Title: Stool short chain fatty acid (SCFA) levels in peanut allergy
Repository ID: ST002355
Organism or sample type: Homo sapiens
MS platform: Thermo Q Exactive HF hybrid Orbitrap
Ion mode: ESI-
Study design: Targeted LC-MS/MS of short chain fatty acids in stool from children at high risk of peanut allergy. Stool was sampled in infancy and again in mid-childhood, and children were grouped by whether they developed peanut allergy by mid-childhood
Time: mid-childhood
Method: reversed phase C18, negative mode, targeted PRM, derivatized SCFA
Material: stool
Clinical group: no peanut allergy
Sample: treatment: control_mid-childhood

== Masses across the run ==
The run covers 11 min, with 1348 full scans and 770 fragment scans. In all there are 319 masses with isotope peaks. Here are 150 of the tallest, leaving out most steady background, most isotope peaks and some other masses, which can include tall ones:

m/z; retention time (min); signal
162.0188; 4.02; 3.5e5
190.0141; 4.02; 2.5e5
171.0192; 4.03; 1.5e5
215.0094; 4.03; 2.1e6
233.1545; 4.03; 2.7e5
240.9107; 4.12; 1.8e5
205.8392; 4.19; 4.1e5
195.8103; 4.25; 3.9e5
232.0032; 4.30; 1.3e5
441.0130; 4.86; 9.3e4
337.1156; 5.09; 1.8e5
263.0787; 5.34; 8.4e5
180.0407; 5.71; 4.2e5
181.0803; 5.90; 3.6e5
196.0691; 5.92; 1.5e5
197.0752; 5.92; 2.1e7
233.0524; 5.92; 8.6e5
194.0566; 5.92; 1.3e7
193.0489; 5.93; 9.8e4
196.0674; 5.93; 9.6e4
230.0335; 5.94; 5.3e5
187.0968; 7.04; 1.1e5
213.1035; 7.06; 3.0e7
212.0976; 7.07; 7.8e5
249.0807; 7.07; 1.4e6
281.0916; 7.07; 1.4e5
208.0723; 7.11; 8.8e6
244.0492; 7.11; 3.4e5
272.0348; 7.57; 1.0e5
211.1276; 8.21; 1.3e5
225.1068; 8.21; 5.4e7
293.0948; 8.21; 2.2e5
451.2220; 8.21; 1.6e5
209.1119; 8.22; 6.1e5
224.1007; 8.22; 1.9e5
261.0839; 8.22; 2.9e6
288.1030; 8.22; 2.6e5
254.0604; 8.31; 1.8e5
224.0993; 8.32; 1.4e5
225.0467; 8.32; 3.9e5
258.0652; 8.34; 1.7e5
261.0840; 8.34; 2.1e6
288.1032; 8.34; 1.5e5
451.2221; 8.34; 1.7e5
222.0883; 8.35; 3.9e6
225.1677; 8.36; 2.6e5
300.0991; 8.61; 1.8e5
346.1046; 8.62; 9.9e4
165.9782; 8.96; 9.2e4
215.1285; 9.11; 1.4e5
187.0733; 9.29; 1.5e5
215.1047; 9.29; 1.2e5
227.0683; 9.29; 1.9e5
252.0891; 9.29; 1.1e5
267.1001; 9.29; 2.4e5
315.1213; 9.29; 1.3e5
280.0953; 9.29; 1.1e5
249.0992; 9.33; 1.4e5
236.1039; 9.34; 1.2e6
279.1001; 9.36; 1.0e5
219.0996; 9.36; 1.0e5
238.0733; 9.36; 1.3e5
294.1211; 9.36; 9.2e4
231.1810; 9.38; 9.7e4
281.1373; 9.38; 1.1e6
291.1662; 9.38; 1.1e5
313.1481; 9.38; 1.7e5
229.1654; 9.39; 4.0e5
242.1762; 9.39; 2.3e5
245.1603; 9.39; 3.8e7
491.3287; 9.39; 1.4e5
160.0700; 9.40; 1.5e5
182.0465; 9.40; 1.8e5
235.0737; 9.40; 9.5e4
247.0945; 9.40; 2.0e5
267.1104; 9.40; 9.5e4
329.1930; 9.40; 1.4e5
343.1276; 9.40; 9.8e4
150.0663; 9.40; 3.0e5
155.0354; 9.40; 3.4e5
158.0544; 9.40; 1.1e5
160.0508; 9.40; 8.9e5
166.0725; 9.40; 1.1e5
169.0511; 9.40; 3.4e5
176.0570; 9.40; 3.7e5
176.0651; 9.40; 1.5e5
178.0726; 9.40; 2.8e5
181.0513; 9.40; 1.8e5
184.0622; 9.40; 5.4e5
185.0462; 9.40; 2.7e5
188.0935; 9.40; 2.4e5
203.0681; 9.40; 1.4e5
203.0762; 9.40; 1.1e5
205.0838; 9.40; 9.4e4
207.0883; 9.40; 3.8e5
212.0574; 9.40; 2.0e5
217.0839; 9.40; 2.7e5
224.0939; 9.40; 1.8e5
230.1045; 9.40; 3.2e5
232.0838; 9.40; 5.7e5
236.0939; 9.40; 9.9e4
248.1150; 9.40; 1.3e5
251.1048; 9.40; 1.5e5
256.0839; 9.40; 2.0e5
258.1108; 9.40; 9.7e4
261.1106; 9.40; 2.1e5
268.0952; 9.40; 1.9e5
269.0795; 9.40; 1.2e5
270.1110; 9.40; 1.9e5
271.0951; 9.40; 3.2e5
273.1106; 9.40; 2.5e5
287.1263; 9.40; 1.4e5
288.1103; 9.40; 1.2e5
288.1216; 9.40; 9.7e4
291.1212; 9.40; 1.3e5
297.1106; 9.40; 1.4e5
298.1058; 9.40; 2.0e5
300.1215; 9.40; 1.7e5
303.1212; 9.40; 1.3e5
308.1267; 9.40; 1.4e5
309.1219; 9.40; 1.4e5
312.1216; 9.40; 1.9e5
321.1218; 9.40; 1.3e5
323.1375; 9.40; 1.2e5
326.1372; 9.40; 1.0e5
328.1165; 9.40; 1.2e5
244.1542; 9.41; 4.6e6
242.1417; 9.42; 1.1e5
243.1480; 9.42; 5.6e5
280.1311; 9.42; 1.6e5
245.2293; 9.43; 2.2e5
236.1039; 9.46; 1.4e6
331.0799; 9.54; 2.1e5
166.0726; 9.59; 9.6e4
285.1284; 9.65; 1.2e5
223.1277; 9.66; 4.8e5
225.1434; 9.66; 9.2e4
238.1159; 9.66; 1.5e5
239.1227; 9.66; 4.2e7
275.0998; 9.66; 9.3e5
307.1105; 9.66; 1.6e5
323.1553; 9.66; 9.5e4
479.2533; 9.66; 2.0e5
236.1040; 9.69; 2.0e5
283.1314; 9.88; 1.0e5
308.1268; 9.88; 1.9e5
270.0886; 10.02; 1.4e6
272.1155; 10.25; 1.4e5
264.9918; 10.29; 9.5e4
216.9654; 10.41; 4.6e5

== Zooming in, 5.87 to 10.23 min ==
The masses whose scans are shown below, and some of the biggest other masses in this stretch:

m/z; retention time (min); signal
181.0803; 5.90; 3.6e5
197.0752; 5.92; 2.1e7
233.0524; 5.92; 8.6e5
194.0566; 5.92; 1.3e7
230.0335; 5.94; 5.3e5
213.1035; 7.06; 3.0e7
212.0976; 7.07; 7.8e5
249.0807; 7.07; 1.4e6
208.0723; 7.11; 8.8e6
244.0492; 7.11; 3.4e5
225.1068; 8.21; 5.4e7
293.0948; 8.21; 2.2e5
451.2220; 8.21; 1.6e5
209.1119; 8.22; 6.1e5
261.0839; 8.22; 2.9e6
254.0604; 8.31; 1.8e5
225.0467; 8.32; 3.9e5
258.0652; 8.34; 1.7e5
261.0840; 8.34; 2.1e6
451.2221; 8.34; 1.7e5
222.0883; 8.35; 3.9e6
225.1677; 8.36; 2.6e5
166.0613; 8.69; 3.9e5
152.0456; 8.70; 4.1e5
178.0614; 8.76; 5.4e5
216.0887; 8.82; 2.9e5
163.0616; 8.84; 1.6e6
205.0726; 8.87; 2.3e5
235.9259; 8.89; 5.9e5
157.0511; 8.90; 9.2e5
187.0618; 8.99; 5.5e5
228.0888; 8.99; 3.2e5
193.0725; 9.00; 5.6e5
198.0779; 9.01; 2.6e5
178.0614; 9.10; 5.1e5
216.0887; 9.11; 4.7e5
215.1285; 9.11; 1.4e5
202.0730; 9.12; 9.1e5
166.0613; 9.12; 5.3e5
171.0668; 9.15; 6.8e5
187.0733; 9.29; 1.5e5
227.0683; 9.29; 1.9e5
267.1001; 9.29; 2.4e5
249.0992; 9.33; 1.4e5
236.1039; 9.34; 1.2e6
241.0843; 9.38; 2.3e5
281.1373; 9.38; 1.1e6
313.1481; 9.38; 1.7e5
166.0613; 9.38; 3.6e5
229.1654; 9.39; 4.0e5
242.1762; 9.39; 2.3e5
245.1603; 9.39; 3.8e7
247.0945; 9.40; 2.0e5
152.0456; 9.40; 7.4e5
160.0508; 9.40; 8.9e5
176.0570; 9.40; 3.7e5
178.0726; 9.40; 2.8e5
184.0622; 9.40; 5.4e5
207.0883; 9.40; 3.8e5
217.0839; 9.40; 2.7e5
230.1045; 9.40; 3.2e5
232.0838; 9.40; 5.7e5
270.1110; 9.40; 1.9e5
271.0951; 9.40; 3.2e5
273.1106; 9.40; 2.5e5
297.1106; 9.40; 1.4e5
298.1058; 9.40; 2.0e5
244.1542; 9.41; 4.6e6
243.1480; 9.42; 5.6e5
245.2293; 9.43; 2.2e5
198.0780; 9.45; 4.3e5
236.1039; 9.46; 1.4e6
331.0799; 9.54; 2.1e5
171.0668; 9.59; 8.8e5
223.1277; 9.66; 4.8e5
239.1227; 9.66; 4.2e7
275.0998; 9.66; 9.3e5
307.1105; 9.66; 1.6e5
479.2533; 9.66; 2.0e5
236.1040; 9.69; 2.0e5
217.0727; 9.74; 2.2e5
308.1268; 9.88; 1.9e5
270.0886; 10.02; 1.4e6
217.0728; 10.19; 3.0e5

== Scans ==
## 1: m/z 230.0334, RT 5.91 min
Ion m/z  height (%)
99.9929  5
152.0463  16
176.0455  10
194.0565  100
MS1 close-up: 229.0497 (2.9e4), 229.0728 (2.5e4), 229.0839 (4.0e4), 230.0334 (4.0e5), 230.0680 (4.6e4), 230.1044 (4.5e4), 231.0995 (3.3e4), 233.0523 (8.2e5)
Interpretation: C8H9ClN3O3-; most likely C8H10ClN3O3 as [M-H]-. No structure assigned. Confidence 0.91.
Peaks: 194.0565: C8H8N3O3-; 176.0455: C8H6N3O2-; 152.0463: C6H6N3O2-

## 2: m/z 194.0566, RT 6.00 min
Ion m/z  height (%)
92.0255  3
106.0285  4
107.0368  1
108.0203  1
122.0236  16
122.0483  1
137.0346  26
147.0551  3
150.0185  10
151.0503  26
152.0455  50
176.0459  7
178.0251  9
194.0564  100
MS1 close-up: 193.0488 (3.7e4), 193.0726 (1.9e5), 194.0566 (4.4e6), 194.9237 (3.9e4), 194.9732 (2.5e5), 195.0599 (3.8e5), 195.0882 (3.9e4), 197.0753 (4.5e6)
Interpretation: [M-H]- of C8H9N3O3; a weak lead is N'-(4-nitrophenyl)acetohydrazide, CC(=O)NNc1ccc([N+](=O)[O-])cc1 or something close to it. Confidence 0.51.
Ranked candidates for C8H9N3O3 [M-H]-: N'-(4-nitrophenyl)acetohydrazide, CC(=O)NNc1ccc([N+](=O)[O-])cc1, p=33%; not listed, p=67%
Peaks: 194.0564: precursor; 178.0251: C7H4N3O3-; 176.0459: C8H6N3O2-; 152.0455: C6H6N3O2-; 151.0503: C7H7N2O2-; 150.0185: C7H4NO3-; 137.0346: C6H5N2O2-; 122.0236: C6H4NO2-; 106.0285: C6H4NO-; 92.0255: C4H2N3-

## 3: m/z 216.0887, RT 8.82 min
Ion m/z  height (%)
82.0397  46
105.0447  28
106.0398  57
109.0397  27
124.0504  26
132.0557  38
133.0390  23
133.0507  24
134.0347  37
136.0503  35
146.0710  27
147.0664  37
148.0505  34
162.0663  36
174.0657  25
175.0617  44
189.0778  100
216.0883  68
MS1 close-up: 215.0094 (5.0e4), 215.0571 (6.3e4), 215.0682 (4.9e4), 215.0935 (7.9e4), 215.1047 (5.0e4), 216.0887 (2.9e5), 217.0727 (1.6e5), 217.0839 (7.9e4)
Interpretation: Tentative composition C10H10N5O-. Confidence 0.76.
Peaks: 216.0883: precursor; 189.0778: C9H9N4O-; 175.0617: C8H7N4O-; 174.0657: C9H8N3O-; 162.0663: C8H8N3O-; 148.0505: C7H6N3O-; 147.0664: C7H7N4-; 146.0710: C8H8N3-; 136.0503: C6H6N3O-; 134.0347: C6H4N3O-; 133.0507: C6H5N4-; 133.0390: C5H3N5-•; 124.0504: C5H6N3O-; 109.0397: C5H5N2O-; 106.0398: C5H4N3-; 105.0447: C6H5N2-

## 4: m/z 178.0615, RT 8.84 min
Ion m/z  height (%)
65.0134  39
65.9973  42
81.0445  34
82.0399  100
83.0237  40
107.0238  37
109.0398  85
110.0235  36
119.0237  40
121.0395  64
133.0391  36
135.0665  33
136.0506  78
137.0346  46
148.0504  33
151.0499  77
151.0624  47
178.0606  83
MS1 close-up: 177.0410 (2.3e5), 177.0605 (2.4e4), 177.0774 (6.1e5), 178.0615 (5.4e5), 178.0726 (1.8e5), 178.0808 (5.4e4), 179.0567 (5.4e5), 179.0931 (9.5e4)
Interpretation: Tentative composition C8H8N3O2-. Confidence 0.85.
Peaks: 178.0606: precursor; 151.0499: C7H7N2O2-; 148.0504: C7H6N3O-; 137.0346: C6H5N2O2-; 136.0506: C6H6N3O-; 110.0235: C5H4NO2-; 109.0398: C5H5N2O-; 107.0238: C5H3N2O-; 82.0399: C3H4N3-; 81.0445: C4H5N2-; 65.9973: C3NO-; 65.0134: C3HN2-

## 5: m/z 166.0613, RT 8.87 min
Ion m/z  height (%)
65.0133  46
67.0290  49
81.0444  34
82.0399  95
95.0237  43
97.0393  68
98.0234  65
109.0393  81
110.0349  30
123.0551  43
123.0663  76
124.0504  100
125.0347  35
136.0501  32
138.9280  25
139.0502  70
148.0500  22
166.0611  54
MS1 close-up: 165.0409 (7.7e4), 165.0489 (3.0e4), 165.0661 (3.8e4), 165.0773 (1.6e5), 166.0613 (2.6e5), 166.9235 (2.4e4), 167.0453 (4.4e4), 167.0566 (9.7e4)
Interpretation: Neutral losses: HCN to 139.0502, CH2O to 136.0501, C2H2O to 124.0504, HNCO to 123.0551. Small ions: 125.0347 C5H5N2O2-.

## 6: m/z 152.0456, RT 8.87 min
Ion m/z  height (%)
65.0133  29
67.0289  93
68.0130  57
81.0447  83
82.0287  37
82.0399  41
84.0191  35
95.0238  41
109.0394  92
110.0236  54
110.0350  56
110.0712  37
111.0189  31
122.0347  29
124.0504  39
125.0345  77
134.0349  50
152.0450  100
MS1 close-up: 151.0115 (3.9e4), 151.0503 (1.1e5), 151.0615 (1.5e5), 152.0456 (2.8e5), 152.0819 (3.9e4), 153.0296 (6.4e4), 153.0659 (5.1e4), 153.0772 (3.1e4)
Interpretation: Tentative composition C6H6N3O2-. Confidence 0.77.
Peaks: 152.0450: precursor; 134.0349: C6H4N3O-; 125.0345: C5H5N2O2-; 124.0504: C5H6N3O-; 122.0347: C5H4N3O-; 111.0189: C4H3N2O2-; 110.0350: C4H4N3O-; 110.0236: C5H4NO2-; 109.0394: C5H5N2O-; 95.0238: C4H3N2O-; 82.0399: C3H4N3-; 82.0287: C4H4NO-; 81.0447: C4H5N2-; 68.0130: C3H2NO-; 67.0289: C3H3N2-; 65.0133: C3HN2-

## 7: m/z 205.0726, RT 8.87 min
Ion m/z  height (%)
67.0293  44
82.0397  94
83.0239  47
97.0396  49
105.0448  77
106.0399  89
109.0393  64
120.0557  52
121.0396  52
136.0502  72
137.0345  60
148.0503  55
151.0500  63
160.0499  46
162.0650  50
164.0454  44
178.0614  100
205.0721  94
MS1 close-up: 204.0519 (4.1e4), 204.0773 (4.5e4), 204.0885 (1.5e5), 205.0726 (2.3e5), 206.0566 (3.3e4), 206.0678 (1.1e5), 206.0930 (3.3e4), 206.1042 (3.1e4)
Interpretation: The ion is C9H9N4O2-. This scan alone may not settle the call. Confidence 0.91.
Peaks: 205.0721: precursor; 178.0614: C8H8N3O2-; 164.0454: C7H6N3O2-; 151.0500: C7H7N2O2-; 148.0503: C7H6N3O-; 137.0345: C6H5N2O2-; 136.0502: C6H6N3O-; 120.0557: C6H6N3-; 106.0399: C5H4N3-; 105.0448: C6H5N2-; 97.0396: C4H5N2O-; 83.0239: C3H3N2O-; 67.0293: C3H3N2-

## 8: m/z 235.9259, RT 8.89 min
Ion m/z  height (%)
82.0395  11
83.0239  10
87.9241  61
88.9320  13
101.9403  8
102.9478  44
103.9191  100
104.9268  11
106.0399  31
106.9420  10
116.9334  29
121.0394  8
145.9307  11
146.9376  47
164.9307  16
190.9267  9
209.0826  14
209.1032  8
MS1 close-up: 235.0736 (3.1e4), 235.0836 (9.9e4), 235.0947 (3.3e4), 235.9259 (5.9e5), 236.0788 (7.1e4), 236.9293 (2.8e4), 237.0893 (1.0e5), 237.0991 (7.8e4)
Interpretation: Reads as inorganic or metal-containing ion. Confidence 0.80.

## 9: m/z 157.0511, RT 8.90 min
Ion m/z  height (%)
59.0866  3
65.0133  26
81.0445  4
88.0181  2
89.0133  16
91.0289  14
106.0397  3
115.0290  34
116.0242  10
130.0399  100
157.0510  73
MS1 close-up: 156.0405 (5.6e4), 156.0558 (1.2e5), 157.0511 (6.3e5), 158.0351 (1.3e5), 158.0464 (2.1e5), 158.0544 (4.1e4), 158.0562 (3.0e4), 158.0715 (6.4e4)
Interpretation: C8H5N4-; most likely C8H6N4 as [M-H]-. No structure assigned. Confidence 0.86.
Peaks: 157.0510: precursor; 130.0399: C7H4N3-; 91.0289: C5H3N2-

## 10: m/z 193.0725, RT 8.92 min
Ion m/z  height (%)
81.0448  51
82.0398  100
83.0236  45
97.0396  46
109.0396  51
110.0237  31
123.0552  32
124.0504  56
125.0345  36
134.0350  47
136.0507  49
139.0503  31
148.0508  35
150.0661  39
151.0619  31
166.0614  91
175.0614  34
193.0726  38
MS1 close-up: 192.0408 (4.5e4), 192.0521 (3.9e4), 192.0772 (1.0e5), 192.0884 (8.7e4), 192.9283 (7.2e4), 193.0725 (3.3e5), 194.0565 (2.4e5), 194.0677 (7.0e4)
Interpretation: Neutral losses: H2O to 175.0614, HCN to 166.0614, HNCO to 150.0661, CH3NO to 148.0508. Small ions: 151.0619 C6H7N4O-, 148.0508 C7H6N3O-, 136.0507 C6H6N3O-, 134.0350 C6H4N3O-.

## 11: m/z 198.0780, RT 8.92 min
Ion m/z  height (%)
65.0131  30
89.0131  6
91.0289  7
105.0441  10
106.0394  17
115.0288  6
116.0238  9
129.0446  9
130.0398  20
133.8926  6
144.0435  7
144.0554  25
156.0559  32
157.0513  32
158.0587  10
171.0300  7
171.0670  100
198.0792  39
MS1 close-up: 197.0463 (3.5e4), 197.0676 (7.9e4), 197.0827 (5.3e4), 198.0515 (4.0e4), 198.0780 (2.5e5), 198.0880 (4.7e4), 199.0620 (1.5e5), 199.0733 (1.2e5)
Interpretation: Tentative composition C10H8N5-. Confidence 0.62.
Peaks: 198.0792: precursor; 171.0670: C9H7N4-; 157.0513: C8H5N4-; 156.0559: C9H6N3-; 144.0554: C8H6N3-; 130.0398: C7H4N3-; 129.0446: C8H5N2-; 91.0289: C5H3N2-

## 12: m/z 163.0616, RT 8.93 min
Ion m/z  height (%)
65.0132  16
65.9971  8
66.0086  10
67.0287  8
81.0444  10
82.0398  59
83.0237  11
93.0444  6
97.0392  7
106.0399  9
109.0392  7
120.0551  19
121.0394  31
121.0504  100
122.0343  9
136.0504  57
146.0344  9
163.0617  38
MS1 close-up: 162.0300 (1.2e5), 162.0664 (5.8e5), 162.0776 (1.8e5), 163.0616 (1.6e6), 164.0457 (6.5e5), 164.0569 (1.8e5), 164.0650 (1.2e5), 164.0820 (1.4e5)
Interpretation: Neutral losses: HCN to 136.0504, HNCO to 120.0551.

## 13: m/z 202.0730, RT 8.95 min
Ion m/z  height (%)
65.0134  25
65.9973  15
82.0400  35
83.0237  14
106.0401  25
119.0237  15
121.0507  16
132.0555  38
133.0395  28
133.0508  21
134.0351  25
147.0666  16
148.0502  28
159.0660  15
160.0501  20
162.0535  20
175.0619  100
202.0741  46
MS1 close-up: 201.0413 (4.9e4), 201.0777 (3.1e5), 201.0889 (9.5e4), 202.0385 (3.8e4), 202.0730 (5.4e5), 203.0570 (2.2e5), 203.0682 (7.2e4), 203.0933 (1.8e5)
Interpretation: Tentative composition C9H8N5O-. Confidence 0.64.
Peaks: 202.0741: precursor; 175.0619: C8H7N4O-; 162.0535: C7H6N4O-•; 160.0501: C8H6N3O-; 148.0502: C7H6N3O-; 147.0666: C7H7N4-; 134.0351: C6H4N3O-; 133.0508: C6H5N4-; 133.0395: C7H5N2O-; 106.0401: C5H4N3-; 82.0400: C3H4N3-; 65.0134: C3HN2-

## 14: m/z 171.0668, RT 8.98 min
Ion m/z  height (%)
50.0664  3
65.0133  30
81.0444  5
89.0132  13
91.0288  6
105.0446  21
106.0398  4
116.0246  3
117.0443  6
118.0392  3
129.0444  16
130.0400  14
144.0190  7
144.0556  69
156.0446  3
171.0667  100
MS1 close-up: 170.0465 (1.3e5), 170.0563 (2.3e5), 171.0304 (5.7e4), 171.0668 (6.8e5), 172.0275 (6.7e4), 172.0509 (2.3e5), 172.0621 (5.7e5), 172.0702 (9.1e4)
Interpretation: Tentative composition C9H7N4-. This ion alone may not settle the call. Confidence 0.51.
Peaks: 171.0667: precursor; 144.0556: C8H6N3-; 130.0400: C7H4N3-; 129.0444: C8H5N2-; 106.0398: C5H4N3-; 105.0446: C6H5N2-; 91.0288: C5H3N2-

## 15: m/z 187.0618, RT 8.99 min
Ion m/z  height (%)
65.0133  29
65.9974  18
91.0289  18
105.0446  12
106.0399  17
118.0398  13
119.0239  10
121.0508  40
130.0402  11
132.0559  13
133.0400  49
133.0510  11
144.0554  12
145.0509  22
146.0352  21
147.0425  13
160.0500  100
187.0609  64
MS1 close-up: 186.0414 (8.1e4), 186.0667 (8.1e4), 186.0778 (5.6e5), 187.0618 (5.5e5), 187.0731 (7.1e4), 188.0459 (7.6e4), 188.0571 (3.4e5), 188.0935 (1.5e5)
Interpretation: The ion is C9H7N4O-. Possibly formed in the source. Confidence 0.91.
Peaks: 187.0609: precursor; 160.0500: C8H6N3O-; 147.0425: C7H5N3O-•; 146.0352: C7H4N3O-; 145.0509: C7H5N4-; 144.0554: C8H6N3-; 133.0510: C6H5N4-; 133.0400: C7H5N2O-; 130.0402: C7H4N3-; 118.0398: C6H4N3-; 106.0399: C5H4N3-; 105.0446: C6H5N2-; 91.0289: C5H3N2-; 65.9974: C3NO-

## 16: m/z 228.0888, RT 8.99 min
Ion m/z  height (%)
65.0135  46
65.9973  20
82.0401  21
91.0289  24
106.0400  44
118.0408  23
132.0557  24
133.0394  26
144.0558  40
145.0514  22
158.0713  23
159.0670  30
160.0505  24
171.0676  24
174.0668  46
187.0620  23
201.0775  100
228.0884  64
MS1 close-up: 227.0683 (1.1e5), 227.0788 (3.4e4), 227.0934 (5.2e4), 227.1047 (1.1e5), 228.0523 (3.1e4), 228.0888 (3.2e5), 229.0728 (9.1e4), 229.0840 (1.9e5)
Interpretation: C11H10N5O-; most likely C11H11N5O as [M-H]-. No structure assigned. Confidence 0.90.
Peaks: 228.0884: precursor; 201.0775: C10H9N4O-; 187.0620: C9H7N4O-; 174.0668: C9H8N3O-; 171.0676: C9H7N4-; 160.0505: C8H6N3O-; 159.0670: C8H7N4-; 158.0713: C9H8N3-; 145.0514: C7H5N4-; 144.0558: C8H6N3-; 133.0394: C7H5N2O-; 118.0408: C6H4N3-; 106.0400: C5H4N3-; 91.0289: C5H3N2-; 82.0401: C3H4N3-; 65.9973: C3NO-; 65.0135: C3HN2-

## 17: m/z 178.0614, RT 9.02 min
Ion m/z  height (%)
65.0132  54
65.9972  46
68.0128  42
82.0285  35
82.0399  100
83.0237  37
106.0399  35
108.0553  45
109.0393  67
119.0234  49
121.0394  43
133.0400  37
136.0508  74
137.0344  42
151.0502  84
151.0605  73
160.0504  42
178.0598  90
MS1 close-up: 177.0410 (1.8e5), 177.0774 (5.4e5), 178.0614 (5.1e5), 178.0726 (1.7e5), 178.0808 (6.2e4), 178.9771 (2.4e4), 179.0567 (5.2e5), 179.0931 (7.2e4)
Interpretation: Neutral losses: H2O to 160.0504, HCN to 151.0502, C2H2O to 136.0508, CH3NO to 133.0400. Small ions: 136.0508 C6H6N3O-.

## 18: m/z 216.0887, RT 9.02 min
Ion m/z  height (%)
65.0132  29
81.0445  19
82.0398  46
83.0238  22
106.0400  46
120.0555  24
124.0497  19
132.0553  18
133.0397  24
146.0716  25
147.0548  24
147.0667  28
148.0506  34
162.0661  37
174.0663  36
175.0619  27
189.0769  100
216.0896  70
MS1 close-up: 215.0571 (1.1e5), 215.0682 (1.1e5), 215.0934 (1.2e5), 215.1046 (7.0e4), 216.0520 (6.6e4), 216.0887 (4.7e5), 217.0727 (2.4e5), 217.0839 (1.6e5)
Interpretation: Tentative composition C10H10N5O-. Confidence 0.76.
Peaks: 216.0896: precursor; 189.0769: C9H9N4O-; 175.0619: C8H7N4O-; 174.0663: C9H8N3O-; 162.0661: C8H8N3O-; 148.0506: C7H6N3O-; 147.0667: C7H7N4-; 147.0548: C6H5N5-•; 146.0716: C8H8N3-; 133.0397: C7H5N2O-; 120.0555: C6H6N3-; 106.0400: C5H4N3-; 82.0398: C3H4N3-

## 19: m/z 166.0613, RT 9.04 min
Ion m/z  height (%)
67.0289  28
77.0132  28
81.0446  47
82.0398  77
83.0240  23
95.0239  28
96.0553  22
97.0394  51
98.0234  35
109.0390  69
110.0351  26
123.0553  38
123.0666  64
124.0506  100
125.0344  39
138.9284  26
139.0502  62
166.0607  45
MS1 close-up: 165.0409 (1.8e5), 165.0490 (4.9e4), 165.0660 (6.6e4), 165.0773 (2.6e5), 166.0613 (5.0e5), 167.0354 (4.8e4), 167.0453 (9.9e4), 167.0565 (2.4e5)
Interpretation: Neutral losses: HCN to 139.0502, C2H2O to 124.0506, HNCO to 123.0553.

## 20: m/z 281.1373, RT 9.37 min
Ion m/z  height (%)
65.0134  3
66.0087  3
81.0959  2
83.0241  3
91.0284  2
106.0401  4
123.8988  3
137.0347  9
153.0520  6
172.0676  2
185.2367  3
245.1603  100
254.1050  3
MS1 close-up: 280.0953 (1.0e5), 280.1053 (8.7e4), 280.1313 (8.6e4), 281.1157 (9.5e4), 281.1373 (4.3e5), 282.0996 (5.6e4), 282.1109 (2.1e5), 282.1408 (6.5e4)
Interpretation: Neutral losses: HCl to 245.1603.

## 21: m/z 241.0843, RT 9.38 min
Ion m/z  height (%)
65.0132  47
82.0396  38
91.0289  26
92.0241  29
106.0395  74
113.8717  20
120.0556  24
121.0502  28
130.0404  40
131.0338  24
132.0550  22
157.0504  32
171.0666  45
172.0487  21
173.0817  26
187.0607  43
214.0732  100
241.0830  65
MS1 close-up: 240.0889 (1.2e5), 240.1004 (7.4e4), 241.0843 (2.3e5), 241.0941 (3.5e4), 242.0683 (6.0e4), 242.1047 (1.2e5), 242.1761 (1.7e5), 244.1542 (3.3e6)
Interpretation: Tentative composition C11H9N6O-. This scan alone may not settle the call.

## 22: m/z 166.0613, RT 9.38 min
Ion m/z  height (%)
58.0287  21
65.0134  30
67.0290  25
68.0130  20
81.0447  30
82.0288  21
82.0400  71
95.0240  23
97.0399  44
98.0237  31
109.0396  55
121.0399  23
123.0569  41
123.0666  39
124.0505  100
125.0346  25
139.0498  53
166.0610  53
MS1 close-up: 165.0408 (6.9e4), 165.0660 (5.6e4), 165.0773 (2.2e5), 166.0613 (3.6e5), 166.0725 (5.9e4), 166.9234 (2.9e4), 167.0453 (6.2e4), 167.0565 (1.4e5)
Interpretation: Neutral losses: HCN to 139.0498, C2H2O to 124.0505. Small ions: 97.0399 C4H5N2O-.

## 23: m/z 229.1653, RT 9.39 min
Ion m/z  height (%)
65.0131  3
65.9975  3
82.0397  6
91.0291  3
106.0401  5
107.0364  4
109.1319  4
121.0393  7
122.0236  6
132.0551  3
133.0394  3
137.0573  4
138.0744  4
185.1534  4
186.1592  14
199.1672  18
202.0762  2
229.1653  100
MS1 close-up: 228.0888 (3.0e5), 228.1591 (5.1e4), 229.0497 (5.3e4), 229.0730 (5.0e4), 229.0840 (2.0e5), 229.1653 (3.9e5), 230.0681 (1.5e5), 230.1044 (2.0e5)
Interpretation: Neutral losses: HNCO to 186.1592.

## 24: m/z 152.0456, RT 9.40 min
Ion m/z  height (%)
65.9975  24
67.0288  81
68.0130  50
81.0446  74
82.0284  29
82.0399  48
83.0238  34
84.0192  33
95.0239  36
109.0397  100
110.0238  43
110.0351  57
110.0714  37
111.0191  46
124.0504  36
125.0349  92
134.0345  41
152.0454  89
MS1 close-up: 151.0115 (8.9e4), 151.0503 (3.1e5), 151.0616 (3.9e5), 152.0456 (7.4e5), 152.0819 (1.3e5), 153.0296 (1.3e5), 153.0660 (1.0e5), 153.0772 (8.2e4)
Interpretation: Tentative composition C6H6N3O2-. Confidence 0.77.
Peaks: 152.0454: precursor; 125.0349: C5H5N2O2-; 124.0504: C5H6N3O-; 111.0191: C4H3N2O2-; 110.0351: C4H4N3O-; 110.0238: C5H4NO2-; 109.0397: C5H5N2O-; 95.0239: C4H3N2O-; 83.0238: C3H3N2O-; 82.0399: C3H4N3-; 81.0446: C4H5N2-; 68.0130: C3H2NO-; 65.9975: C3NO-

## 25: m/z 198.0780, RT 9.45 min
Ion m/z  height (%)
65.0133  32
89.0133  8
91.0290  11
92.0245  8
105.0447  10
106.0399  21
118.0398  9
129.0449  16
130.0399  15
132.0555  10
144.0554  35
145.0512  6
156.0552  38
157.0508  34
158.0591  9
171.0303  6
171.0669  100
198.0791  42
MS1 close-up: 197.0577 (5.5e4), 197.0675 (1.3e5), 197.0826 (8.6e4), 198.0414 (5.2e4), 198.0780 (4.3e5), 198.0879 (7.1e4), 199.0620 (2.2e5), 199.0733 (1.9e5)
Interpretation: Tentative composition C10H8N5-. Confidence 0.62.
Peaks: 198.0791: precursor; 171.0669: C9H7N4-; 157.0508: C8H5N4-; 156.0552: C9H6N3-; 145.0512: C7H5N4-; 144.0554: C8H6N3-; 130.0399: C7H4N3-; 129.0449: C8H5N2-; 118.0398: C6H4N3-; 106.0399: C5H4N3-; 105.0447: C6H5N2-; 92.0245: C4H2N3-; 91.0290: C5H3N2-; 65.0133: C3HN2-

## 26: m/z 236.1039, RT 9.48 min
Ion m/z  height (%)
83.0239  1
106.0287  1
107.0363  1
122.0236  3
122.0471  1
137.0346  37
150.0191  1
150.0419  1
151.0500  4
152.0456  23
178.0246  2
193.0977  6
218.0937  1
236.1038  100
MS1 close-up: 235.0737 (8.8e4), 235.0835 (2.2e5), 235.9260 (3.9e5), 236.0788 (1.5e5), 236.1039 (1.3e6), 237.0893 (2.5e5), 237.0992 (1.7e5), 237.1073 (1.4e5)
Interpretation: C11H14N3O3-; most likely C11H15N3O3 as [M-H]-. No structure assigned. Confidence 0.96. Likely class: Benzene and substituted derivatives.
Ranked candidates for C11H15N3O3 [M-H]-: N'-(4-nitrophenyl)pentanehydrazide, CCCCC(=O)NNc1ccc([N+](=O)[O-])cc1, p=25%; CC(C)CC(=O)NNc1ccc([N+](=O)[O-])cc1 (in silico), p=4%; not listed, p=71%
Peaks: 236.1038: precursor; 193.0977: C10H13N2O2-; 178.0246: C7H4N3O3-; 152.0456: C6H6N3O2-; 151.0500: C7H7N2O2-; 137.0346: C6H5N2O2-; 122.0236: C6H4NO2-

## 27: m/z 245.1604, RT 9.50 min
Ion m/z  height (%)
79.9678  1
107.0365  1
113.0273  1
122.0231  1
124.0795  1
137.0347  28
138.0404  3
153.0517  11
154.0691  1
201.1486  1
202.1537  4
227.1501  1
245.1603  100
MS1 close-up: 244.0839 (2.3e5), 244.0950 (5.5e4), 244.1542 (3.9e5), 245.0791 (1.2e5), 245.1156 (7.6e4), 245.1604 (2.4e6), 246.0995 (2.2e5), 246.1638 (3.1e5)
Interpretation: Neutral losses: HNCO to 202.1537.

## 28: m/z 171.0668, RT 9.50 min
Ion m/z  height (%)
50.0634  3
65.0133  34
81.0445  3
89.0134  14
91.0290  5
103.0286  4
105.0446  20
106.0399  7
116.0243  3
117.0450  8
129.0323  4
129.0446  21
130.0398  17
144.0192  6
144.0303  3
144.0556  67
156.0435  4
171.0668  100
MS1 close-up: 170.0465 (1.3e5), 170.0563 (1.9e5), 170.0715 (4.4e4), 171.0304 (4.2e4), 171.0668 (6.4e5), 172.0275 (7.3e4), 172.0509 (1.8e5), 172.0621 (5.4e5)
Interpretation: Tentative composition C9H7N4-. This ion alone may not settle the call. Confidence 0.59.
Peaks: 171.0668: precursor; 144.0556: C8H6N3-; 130.0398: C7H4N3-; 129.0446: C8H5N2-; 117.0450: C7H5N2-; 106.0399: C5H4N3-; 105.0446: C6H5N2-; 91.0290: C5H3N2-; 65.0133: C3HN2-

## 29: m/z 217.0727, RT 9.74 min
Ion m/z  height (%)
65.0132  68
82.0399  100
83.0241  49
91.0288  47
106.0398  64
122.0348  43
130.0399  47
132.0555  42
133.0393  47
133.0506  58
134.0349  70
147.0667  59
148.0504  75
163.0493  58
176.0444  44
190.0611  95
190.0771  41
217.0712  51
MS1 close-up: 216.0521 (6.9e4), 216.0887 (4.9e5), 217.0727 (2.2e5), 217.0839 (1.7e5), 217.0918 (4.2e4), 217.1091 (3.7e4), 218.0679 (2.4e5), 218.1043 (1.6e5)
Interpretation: The ion is C10H9N4O2-. Confidence 0.92.
Peaks: 217.0712: precursor; 190.0611: C9H8N3O2-; 148.0504: C7H6N3O-; 147.0667: C7H7N4-; 134.0349: C6H4N3O-; 133.0506: C6H5N4-; 133.0393: C7H5N2O-; 130.0399: C7H4N3-; 122.0348: C5H4N3O-; 106.0398: C5H4N3-; 83.0241: C3H3N2O-; 82.0399: C3H4N3-

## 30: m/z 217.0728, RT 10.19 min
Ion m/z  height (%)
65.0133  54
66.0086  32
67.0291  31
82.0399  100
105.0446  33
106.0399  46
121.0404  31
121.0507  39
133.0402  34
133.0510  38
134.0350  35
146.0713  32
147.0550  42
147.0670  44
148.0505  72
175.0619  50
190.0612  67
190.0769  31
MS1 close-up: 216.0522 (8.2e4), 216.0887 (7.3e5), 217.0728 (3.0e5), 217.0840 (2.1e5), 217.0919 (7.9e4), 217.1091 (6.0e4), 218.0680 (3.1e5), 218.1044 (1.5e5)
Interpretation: The ion is C10H9N4O2-. Confidence 0.92.
Peaks: 190.0612: C9H8N3O2-; 175.0619: C8H7N4O-; 148.0505: C7H6N3O-; 147.0670: C7H7N4-; 147.0550: C8H7N2O-; 146.0713: C8H8N3-; 134.0350: C6H4N3O-; 133.0510: C6H5N4-; 133.0402: C7H5N2O-; 106.0399: C5H4N3-; 105.0446: C6H5N2-; 82.0399: C3H4N3-; 67.0291: C3H3N2-; 65.0133: C3HN2-

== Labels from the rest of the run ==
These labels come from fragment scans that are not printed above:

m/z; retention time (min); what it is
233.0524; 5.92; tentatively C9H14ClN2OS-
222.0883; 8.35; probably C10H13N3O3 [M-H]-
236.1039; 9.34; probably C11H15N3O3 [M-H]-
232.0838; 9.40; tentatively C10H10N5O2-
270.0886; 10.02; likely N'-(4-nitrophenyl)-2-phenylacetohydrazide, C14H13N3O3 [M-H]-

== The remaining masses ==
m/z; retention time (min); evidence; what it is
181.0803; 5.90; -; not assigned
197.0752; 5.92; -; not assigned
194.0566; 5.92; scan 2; tentatively N'-(4-nitrophenyl)acetohydrazide or an isomer, C8H9N3O3 [M-H]-
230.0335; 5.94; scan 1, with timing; probably [M+Cl]- of the molecule that gives 194.0566 (tentatively N'-(4-nitrophenyl)acetohydrazide or an isomer)
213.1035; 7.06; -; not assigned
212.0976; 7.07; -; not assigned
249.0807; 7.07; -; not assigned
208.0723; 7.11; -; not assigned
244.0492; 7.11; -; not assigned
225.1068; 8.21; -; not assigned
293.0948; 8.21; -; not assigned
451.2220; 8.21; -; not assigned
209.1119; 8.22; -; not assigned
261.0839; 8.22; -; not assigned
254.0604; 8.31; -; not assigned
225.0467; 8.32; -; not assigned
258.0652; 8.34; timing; probably [M+Cl]- of the molecule that gives 222.0883 (C10H13N3O3)
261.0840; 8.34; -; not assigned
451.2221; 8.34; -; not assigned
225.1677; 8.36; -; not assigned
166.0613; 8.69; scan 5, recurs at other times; not assigned (perhaps background, or a peak's tail)
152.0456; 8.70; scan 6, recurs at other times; tentatively C6H6N3O2- (perhaps background, or a peak's tail)
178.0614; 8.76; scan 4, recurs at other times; tentatively C8H8N3O2- (perhaps background, or a peak's tail)
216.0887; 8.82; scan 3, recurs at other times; tentatively C10H10N5O- (perhaps background, or a peak's tail)
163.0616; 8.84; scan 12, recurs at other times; not assigned (perhaps background, or a peak's tail)
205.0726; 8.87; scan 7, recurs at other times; probably C9H9N4O2- (perhaps background, or a peak's tail)
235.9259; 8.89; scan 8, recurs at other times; probably an inorganic or metal-containing ion (perhaps background, or a peak's tail)
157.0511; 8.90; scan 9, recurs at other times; probably C8H6N4 [M-H]- (perhaps background, or a peak's tail)
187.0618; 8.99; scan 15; probably C9H7N4O-
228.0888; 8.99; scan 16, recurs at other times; probably C11H11N5O [M-H]- (perhaps background, or a peak's tail)
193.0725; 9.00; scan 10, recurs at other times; not assigned (perhaps background, or a peak's tail)
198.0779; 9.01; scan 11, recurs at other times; tentatively C10H8N5- (perhaps background, or a peak's tail)
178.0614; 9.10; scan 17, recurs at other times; not assigned (perhaps background, or a peak's tail)
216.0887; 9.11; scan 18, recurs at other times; tentatively C10H10N5O- (perhaps background, or a peak's tail)
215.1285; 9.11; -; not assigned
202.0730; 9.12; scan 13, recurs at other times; tentatively C9H8N5O- (perhaps background, or a peak's tail)
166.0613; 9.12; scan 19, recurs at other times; not assigned (perhaps background, or a peak's tail)
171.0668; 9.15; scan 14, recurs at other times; tentatively C9H7N4- (perhaps background, or a peak's tail)
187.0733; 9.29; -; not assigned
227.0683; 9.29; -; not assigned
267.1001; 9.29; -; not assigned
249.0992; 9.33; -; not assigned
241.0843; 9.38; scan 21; tentatively C11H9N6O-
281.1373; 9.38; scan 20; not assigned
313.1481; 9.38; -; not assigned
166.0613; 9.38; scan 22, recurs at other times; not assigned (perhaps background, or a peak's tail)
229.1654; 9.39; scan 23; not assigned
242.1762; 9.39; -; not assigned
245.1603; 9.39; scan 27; not assigned
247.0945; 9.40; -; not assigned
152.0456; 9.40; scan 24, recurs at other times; tentatively C6H6N3O2- (perhaps background, or a peak's tail)
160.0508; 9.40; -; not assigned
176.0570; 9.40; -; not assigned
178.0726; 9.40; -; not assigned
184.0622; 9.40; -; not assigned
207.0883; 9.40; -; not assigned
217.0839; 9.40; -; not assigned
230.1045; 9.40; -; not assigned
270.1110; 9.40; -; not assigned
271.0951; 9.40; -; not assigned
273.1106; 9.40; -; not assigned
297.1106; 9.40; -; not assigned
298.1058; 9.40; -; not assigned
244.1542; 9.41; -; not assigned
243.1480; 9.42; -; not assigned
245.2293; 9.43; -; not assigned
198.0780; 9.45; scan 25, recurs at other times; tentatively C10H8N5- (perhaps background, or a peak's tail)
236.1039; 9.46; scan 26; probably C11H15N3O3 [M-H]-
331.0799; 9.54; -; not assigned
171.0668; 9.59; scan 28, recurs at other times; tentatively C9H7N4- (perhaps background, or a peak's tail)
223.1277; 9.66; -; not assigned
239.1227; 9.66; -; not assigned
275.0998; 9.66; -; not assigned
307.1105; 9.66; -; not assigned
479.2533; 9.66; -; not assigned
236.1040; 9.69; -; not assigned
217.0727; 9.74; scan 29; C10H9N4O2-
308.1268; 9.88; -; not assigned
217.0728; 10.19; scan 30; C10H9N4O2-

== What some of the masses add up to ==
- At 5.92 min, 2 masses probably come from one molecule, tentatively N'-(4-nitrophenyl)acetohydrazide or an isomer (C8H9N3O3): 194.0566 [M-H]- and 230.0335 [M+Cl]-.
- At 8.35 min, 2 masses probably come from one molecule, C10H13N3O3: 222.0883 [M-H]- and 258.0652 [M+Cl]-.